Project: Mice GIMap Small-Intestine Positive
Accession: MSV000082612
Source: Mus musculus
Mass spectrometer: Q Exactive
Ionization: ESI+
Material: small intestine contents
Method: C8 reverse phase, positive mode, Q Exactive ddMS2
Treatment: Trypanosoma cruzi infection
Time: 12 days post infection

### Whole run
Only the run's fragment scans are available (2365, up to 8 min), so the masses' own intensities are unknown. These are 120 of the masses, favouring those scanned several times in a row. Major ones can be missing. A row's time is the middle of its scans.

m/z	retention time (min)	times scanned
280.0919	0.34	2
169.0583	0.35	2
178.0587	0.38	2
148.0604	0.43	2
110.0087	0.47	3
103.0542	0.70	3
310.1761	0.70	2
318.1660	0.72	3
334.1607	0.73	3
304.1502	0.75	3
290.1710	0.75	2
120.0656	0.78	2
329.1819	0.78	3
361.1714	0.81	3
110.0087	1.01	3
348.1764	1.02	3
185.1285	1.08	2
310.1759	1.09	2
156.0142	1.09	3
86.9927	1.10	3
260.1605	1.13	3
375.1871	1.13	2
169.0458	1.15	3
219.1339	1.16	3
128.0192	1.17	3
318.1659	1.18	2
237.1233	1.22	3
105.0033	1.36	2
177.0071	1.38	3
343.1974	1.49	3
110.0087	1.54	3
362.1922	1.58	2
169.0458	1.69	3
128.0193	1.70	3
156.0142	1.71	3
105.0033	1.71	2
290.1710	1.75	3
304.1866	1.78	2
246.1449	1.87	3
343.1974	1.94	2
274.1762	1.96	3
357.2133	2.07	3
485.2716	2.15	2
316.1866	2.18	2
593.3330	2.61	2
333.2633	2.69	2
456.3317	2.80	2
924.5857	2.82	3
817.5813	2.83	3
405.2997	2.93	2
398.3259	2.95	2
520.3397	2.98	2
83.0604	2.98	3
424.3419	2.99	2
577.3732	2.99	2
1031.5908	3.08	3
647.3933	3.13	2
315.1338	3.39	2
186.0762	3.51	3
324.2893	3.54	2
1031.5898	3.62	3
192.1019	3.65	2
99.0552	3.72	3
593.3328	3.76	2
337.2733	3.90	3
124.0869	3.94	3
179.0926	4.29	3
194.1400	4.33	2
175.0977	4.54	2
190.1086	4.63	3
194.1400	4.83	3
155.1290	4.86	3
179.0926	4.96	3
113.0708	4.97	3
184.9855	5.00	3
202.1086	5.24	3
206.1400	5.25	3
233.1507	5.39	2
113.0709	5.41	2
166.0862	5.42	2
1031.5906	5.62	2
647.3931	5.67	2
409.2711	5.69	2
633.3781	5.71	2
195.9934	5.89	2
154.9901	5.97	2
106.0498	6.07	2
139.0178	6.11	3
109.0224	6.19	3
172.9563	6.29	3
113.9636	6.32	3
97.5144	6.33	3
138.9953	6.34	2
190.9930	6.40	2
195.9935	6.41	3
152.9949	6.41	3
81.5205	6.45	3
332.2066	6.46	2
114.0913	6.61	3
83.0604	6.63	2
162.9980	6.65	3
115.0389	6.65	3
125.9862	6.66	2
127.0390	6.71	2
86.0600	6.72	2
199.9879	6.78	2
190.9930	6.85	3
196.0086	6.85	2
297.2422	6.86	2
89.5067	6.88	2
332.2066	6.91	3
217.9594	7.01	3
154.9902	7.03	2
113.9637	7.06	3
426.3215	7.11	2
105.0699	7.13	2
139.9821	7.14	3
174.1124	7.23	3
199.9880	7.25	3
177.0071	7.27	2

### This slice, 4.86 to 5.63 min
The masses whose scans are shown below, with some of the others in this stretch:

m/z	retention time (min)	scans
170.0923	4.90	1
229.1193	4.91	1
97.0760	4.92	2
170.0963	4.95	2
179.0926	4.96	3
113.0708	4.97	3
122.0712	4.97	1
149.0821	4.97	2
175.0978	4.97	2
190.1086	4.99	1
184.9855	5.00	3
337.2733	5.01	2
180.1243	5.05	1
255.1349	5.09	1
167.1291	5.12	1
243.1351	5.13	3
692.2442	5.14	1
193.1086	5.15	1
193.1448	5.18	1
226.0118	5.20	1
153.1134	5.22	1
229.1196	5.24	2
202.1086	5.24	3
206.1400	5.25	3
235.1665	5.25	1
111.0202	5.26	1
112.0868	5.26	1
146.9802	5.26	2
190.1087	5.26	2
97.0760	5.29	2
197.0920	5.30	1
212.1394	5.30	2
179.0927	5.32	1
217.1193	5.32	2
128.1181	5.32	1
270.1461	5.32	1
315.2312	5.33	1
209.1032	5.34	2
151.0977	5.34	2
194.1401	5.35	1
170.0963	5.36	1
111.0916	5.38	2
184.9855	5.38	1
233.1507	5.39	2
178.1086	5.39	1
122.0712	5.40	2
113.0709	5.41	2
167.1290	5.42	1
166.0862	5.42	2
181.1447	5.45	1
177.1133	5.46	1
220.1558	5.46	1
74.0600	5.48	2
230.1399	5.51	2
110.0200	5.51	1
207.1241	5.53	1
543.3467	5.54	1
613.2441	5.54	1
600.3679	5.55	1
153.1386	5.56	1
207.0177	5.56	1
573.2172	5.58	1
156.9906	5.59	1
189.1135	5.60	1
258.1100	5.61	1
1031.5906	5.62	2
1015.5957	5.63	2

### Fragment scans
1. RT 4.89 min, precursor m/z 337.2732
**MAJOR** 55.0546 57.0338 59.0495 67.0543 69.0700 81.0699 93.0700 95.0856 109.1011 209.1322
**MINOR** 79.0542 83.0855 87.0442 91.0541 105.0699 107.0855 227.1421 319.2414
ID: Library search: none. Formula candidates: C21H37O3+ 0.75. Under C21H37O3+: fragment formulas: 109.1011 C8H13+, 107.0855 C8H11+, 105.0699 C8H9+, 95.0856 C7H11+, 93.0700 C7H9+, 91.0541 C7H7+, 87.0442 C4H7O2+, 83.0855 C6H11+, 81.0699 C6H9+, 79.0542 C6H7+, 69.0700 C5H9+, 67.0543 C5H7+, 59.0495 C3H7O+, 57.0338 C3H5O+, 55.0546 C4H7+.

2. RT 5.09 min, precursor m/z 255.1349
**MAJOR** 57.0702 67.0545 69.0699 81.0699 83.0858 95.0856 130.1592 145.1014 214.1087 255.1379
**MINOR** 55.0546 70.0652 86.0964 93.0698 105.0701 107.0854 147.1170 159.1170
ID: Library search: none. No formula scored well. Low-mass fragments fit 159.1170 C12H15+, 147.1170 C11H15+, 145.1014 C11H13+, 107.0854 C8H11+, 105.0701 C8H9+, 95.0856 C7H11+, 93.0698 C7H9+, 86.0964 C5H12N+, 83.0858 C6H11+, 81.0699 C6H9+, 70.0652 C4H8N+, 69.0699 C5H9+, 67.0545 C5H7+, 57.0702 C4H9+, 55.0546 C4H7+.

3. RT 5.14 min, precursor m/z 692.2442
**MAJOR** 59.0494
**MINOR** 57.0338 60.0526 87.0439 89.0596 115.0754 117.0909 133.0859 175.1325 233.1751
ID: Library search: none. No formula scored well. Low-mass fragments fit 117.0909 C6H13O2+, 115.0754 C6H11O2+, 89.0596 C4H9O2+, 87.0439 C4H7O2+, 59.0494 C3H7O+, 57.0338 C3H5O+.

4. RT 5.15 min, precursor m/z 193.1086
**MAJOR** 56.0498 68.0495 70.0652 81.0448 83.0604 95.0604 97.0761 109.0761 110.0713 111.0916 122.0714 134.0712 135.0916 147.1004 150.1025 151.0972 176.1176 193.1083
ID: Ion formula probably C9H13N4O+. This ion alone may not settle the call.
Fragment ions: 193.1083 C9H13N4O+ precursor | 151.0972 C7H11N4+ | 150.1025 C8H12N3+ | 135.0916 C8H11N2+ | 134.0712 C7H8N3+ | 122.0714 C6H8N3+ | 111.0916 C6H11N2+ | 110.0713 C5H8N3+ | 109.0761 C6H9N2+ | 97.0761 C5H9N2+ | 95.0604 C5H7N2+ | 83.0604 C4H7N2+ | 81.0448 C4H5N2+ | 70.0652 C4H8N+ | 68.0495 C4H6N+ | 56.0498 C3H6N+

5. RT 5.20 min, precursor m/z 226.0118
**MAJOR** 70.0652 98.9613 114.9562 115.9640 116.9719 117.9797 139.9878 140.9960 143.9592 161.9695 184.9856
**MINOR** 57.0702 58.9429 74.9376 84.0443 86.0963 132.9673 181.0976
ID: Likely inorganic or metal-containing ion.

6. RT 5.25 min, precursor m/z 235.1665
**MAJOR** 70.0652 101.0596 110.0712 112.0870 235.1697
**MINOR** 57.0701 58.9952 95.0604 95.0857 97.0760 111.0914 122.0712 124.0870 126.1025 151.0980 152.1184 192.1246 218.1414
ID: Ion formula probably C11H19N6+.
Fragment ions: 192.1246 C9H14N5+ | 152.1184 C8H14N3+ | 151.0980 C7H11N4+ | 126.1025 C6H12N3+ | 124.0870 C6H10N3+ | 122.0712 C6H8N3+ | 112.0870 C5H10N3+ | 111.0914 C6H11N2+ | 110.0712 C5H8N3+ | 97.0760 C5H9N2+ | 95.0857 C7H11+ | 95.0604 C5H7N2+ | 70.0652 C4H8N+ | 57.0701 C4H9+

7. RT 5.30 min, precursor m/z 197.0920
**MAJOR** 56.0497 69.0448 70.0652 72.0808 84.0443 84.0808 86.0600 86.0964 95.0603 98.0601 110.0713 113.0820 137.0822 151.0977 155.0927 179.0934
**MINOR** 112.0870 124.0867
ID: Ion formula probably C9H13N2O3+. This ion alone may not settle the call.

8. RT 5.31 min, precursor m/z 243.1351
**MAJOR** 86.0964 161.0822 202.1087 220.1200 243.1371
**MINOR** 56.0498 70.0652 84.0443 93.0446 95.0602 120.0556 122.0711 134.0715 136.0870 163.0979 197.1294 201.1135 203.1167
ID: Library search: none. Formula candidates: C12H15N6+ 0.70. Under C12H15N6+: assigned product ions: 202.1087 C10H12N5+, 201.1135 C11H13N4+, 163.0979 C8H11N4+, 161.0822 C8H9N4+, 136.0870 C7H10N3+, 134.0715 C7H8N3+, 122.0711 C6H8N3+, 120.0556 C6H6N3+, 95.0602 C5H7N2+, 93.0446 C5H5N2+, 70.0652 C4H8N+, 56.0498 C3H6N+.

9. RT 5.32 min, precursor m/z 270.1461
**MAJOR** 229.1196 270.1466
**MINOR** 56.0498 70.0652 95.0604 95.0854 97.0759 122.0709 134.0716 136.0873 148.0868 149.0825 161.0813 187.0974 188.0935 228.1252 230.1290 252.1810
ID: Ion formula probably C13H16N7+. This ion alone may not settle the call.
Fragment ions: 270.1466 C13H16N7+ precursor | 229.1196 C11H13N6+ | 228.1252 C12H14N5+ | 188.0935 C9H10N5+ | 187.0974 C10H11N4+ | 161.0813 C8H9N4+ | 149.0825 C7H9N4+ | 148.0868 C8H10N3+ | 136.0873 C7H10N3+ | 134.0716 C7H8N3+ | 122.0709 C6H8N3+ | 97.0759 C5H9N2+ | 95.0854 C7H11+ | 95.0604 C5H7N2+ | 70.0652 C4H8N+ | 56.0498 C3H6N+

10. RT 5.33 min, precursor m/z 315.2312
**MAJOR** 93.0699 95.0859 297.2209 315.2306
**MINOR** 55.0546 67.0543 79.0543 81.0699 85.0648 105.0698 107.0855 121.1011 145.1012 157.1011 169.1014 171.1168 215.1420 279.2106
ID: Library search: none. No formula scored well. Neutral losses: H2O to 297.2209, 2 H2O to 279.2106. Low-mass fragments fit 171.1168 C13H15+, 169.1014 C13H13+, 157.1011 C12H13+, 145.1012 C11H13+, 121.1011 C9H13+, 107.0855 C8H11+, 105.0698 C8H9+, 95.0859 C7H11+, 93.0699 C7H9+, 85.0648 C5H9O+, 81.0699 C6H9+, 79.0543 C6H7+, 67.0543 C5H7+, 55.0546 C4H7+.

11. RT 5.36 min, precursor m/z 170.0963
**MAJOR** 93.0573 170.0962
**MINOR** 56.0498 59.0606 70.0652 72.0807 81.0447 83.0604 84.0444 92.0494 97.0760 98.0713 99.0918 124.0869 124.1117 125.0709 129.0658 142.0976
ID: Composition C12H12N+; not identified further.

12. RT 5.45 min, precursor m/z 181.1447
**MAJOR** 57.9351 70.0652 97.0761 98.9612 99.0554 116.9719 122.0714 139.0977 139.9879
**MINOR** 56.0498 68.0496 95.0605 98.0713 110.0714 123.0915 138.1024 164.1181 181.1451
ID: Ion formula probably C9H17N4+.
Fragment ions: 181.1451 C9H17N4+ precursor | 164.1181 C9H14N3+ | 139.0977 C6H11N4+ | 138.1024 C7H12N3+ | 123.0915 C7H11N2+ | 122.0714 C6H8N3+ | 110.0714 C5H8N3+ | 98.0713 C4H8N3+ | 97.0761 C5H9N2+ | 95.0605 C5H7N2+ | 70.0652 C4H8N+ | 68.0496 C4H6N+ | 56.0498 C3H6N+

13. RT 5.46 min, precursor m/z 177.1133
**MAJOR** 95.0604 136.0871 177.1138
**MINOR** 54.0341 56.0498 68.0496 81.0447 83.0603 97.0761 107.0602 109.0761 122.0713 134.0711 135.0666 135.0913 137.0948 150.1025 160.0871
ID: Composition C9H13N4+; not identified further.
Fragment ions: 177.1138 C9H13N4+ precursor | 160.0871 C9H10N3+ | 150.1025 C8H12N3+ | 137.0948 C7H11N3+• | 136.0871 C7H10N3+ | 135.0913 C8H11N2+ | 135.0666 C6H7N4+ | 134.0711 C7H8N3+ | 122.0713 C6H8N3+ | 109.0761 C6H9N2+ | 107.0602 C6H7N2+ | 97.0761 C5H9N2+ | 95.0604 C5H7N2+ | 83.0603 C4H7N2+ | 81.0447 C4H5N2+ | 68.0496 C4H6N+ | 56.0498 C3H6N+ | 54.0341 C3H4N+

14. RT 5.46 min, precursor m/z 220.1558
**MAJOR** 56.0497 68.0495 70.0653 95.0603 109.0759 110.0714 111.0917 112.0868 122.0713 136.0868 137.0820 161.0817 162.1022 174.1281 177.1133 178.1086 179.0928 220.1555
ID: Composition C11H18N5+; not identified further. This ion alone may not settle the call.
Fragment ions: 220.1555 C11H18N5+ precursor | 178.1086 C8H12N5+ | 162.1022 C9H12N3+ | 161.0817 C8H9N4+ | 137.0820 C6H9N4+ | 136.0868 C7H10N3+ | 122.0713 C6H8N3+ | 112.0868 C5H10N3+ | 111.0917 C6H11N2+ | 110.0714 C5H8N3+ | 109.0759 C6H9N2+ | 95.0603 C5H7N2+ | 70.0653 C4H8N+ | 68.0495 C4H6N+ | 56.0497 C3H6N+

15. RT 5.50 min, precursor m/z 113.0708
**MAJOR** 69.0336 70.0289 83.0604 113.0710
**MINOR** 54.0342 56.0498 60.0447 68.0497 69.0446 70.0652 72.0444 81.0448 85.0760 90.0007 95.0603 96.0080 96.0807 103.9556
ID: Likely formula C5H8N2O ([M+H]+, ion C5H9N2O+).
Fragment ions: 113.0710 C5H9N2O+ precursor | 95.0603 C5H7N2+ | 85.0760 C4H9N2+ | 83.0604 C4H7N2+ | 81.0448 C4H5N2+ | 72.0444 C3H6NO+ | 70.0652 C4H8N+ | 70.0289 C3H4NO+ | 69.0446 C3H5N2+ | 69.0336 C4H5O+ | 68.0497 C4H6N+ | 60.0447 C2H6NO+ | 56.0498 C3H6N+ | 54.0342 C3H4N+
Ranked candidates for C5H8N2O [M+H]+: 2H-pyrimidin-1-ylmethanol, OCN1C=CC=NC1 13% | something else 87%

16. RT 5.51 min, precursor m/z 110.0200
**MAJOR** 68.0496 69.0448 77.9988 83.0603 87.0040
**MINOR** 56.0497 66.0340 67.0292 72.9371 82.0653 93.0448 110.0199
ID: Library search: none. No formula scored well.

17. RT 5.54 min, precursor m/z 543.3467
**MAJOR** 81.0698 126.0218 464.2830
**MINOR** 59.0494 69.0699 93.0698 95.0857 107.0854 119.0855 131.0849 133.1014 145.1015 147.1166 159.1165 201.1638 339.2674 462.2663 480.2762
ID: Level 3: related to the [M+NH4]+ ion of Taurochenodeoxycholic acid, CC(CCC(=O)NCCS(=O)(=O)O)C1CCC2C3C(O)CC4CC(O)CCC4(C)C3CCC12C, with +C2H2 (+26.0157 Da). Likely C28H47NO6S, observed as [M+NH4]+. Likely change: C2H2 more (two carbons and a double bond). The formula is firmer than the structure.
Fragment ions: 464.2830 C26H42NO4S+ | 201.1638 C15H21+ | 159.1165 C12H15+ | 147.1166 C11H15+ | 145.1015 C11H13+ | 133.1014 C10H13+ | 131.0849 C10H11+ | 126.0218 C2H8NO3S+ | 119.0855 C9H11+ | 107.0854 C8H11+ | 95.0857 C7H11+ | 93.0698 C7H9+ | 81.0698 C6H9+ | 69.0699 C5H9+

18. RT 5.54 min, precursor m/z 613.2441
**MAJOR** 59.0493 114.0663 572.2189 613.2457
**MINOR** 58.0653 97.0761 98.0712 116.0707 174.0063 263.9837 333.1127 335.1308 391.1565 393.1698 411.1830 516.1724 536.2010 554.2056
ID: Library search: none. Formula candidates: C37H33N4O5+ 0.08. Low-mass fragments fit 116.0707 C5H10NO2+, 114.0663 C4H8N3O+, 98.0712 C4H8N3+, 97.0761 C5H9N2+, 59.0493 C3H7O+, 58.0653 C3H8N+.

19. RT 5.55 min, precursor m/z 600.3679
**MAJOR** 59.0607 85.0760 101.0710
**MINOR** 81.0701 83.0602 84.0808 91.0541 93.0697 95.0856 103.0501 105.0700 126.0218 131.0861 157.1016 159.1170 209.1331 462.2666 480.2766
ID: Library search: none. No formula scored well. Low-mass fragments fit 103.0501 C3H7N2O2+, 101.0710 C4H9N2O+, 85.0760 C4H9N2+, 84.0808 C5H10N+, 59.0607 C2H7N2+.

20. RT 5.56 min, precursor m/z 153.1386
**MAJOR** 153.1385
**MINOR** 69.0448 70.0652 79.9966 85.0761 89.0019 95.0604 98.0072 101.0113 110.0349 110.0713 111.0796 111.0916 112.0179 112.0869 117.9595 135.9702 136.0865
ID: Composition C9H17N2+; not identified further. This scan alone may not settle the call.

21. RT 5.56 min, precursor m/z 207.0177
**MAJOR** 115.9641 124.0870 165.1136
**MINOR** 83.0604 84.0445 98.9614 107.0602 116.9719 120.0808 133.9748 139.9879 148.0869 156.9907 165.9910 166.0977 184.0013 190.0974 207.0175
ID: Likely inorganic or metal-containing ion. This scan alone may not settle the call.

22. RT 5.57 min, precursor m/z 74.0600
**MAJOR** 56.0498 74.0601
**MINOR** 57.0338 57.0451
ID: [M+H]+ of C3H7NO; best candidate, uncertain: Aminoacetone, CC(=O)CN.
Fragment ions: 74.0601 C3H8NO+ precursor | 57.0338 C3H5O+ | 56.0498 C3H6N+
Ranked candidates for C3H7NO [M+H]+: Aminoacetone, CC(=O)CN 52% | something else 48%

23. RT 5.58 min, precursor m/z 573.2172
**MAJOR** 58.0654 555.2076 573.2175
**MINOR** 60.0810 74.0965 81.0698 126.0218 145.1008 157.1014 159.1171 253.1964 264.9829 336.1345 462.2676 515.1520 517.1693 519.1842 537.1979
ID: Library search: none. No formula scored well. Neutral losses: H2O to 555.2076. Low-mass fragments fit 74.0965 C4H12N+, 58.0654 C3H8N+.

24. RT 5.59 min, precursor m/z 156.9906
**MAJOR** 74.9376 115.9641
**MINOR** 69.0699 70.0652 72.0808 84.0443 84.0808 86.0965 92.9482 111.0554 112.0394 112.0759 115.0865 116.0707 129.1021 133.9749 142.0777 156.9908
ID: Likely inorganic or metal-containing ion. This scan alone may not settle the call.

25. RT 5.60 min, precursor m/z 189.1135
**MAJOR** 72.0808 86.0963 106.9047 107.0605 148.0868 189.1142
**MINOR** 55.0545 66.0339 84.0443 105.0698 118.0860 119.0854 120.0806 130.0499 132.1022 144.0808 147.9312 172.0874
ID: Ion formula probably C10H13N4+. Possibly formed in the source.
Fragment ions: 189.1142 C10H13N4+ precursor | 172.0874 C10H10N3+ | 148.0868 C8H10N3+ | 120.0806 C8H10N+ | 107.0605 C6H7N2+ | 105.0698 C8H9+ | 72.0808 C4H10N+ | 66.0339 C4H4N+ | 55.0545 C4H7+

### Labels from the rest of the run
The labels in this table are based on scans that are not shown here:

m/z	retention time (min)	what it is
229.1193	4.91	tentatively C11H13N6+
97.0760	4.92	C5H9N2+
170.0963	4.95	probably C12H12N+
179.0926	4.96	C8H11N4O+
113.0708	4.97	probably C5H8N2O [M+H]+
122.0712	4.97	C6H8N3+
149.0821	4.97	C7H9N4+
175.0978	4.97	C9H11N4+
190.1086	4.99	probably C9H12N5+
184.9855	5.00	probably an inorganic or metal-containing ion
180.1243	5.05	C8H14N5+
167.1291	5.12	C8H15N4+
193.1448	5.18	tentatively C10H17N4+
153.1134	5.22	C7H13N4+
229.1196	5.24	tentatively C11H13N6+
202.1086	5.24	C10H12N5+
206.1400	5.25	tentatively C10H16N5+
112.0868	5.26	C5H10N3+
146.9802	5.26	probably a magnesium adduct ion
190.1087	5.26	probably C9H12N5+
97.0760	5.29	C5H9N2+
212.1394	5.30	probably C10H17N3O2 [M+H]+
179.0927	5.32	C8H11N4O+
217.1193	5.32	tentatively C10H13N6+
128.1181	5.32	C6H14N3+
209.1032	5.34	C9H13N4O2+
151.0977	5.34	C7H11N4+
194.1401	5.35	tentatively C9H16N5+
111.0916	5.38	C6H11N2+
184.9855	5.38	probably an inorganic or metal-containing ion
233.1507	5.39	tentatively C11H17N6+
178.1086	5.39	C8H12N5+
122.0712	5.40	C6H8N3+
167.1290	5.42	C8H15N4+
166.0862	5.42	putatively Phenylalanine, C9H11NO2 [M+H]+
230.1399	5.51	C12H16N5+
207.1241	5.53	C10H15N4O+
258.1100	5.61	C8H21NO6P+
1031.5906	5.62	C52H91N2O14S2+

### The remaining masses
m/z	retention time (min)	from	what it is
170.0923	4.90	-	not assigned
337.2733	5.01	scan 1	not assigned
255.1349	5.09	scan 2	not assigned
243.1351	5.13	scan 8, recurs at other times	not assigned (perhaps background, or a peak's tail)
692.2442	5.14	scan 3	not assigned
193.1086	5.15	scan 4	tentatively C9H13N4O+
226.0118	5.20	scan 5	probably an inorganic or metal-containing ion
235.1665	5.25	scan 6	tentatively C11H19N6+
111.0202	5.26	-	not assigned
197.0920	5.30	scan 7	tentatively C9H13N2O3+
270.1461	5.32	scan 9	tentatively C13H16N7+
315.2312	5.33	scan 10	not assigned
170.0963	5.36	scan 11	probably C12H12N+
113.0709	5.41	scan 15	probably C5H8N2O [M+H]+
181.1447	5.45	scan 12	tentatively C9H17N4+
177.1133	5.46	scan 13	C9H13N4+
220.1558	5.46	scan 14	probably C11H18N5+
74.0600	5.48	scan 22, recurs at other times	tentatively Aminoacetone, C3H7NO [M+H]+ (perhaps background, or a peak's tail)
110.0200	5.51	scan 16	not assigned
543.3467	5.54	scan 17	probably C28H47NO6S [M+NH4]+
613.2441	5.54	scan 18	not assigned
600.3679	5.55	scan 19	not assigned
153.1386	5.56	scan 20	probably C9H17N2+
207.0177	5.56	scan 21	probably an inorganic or metal-containing ion
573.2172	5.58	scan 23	not assigned
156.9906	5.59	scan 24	probably an inorganic or metal-containing ion
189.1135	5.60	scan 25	tentatively C10H13N4+
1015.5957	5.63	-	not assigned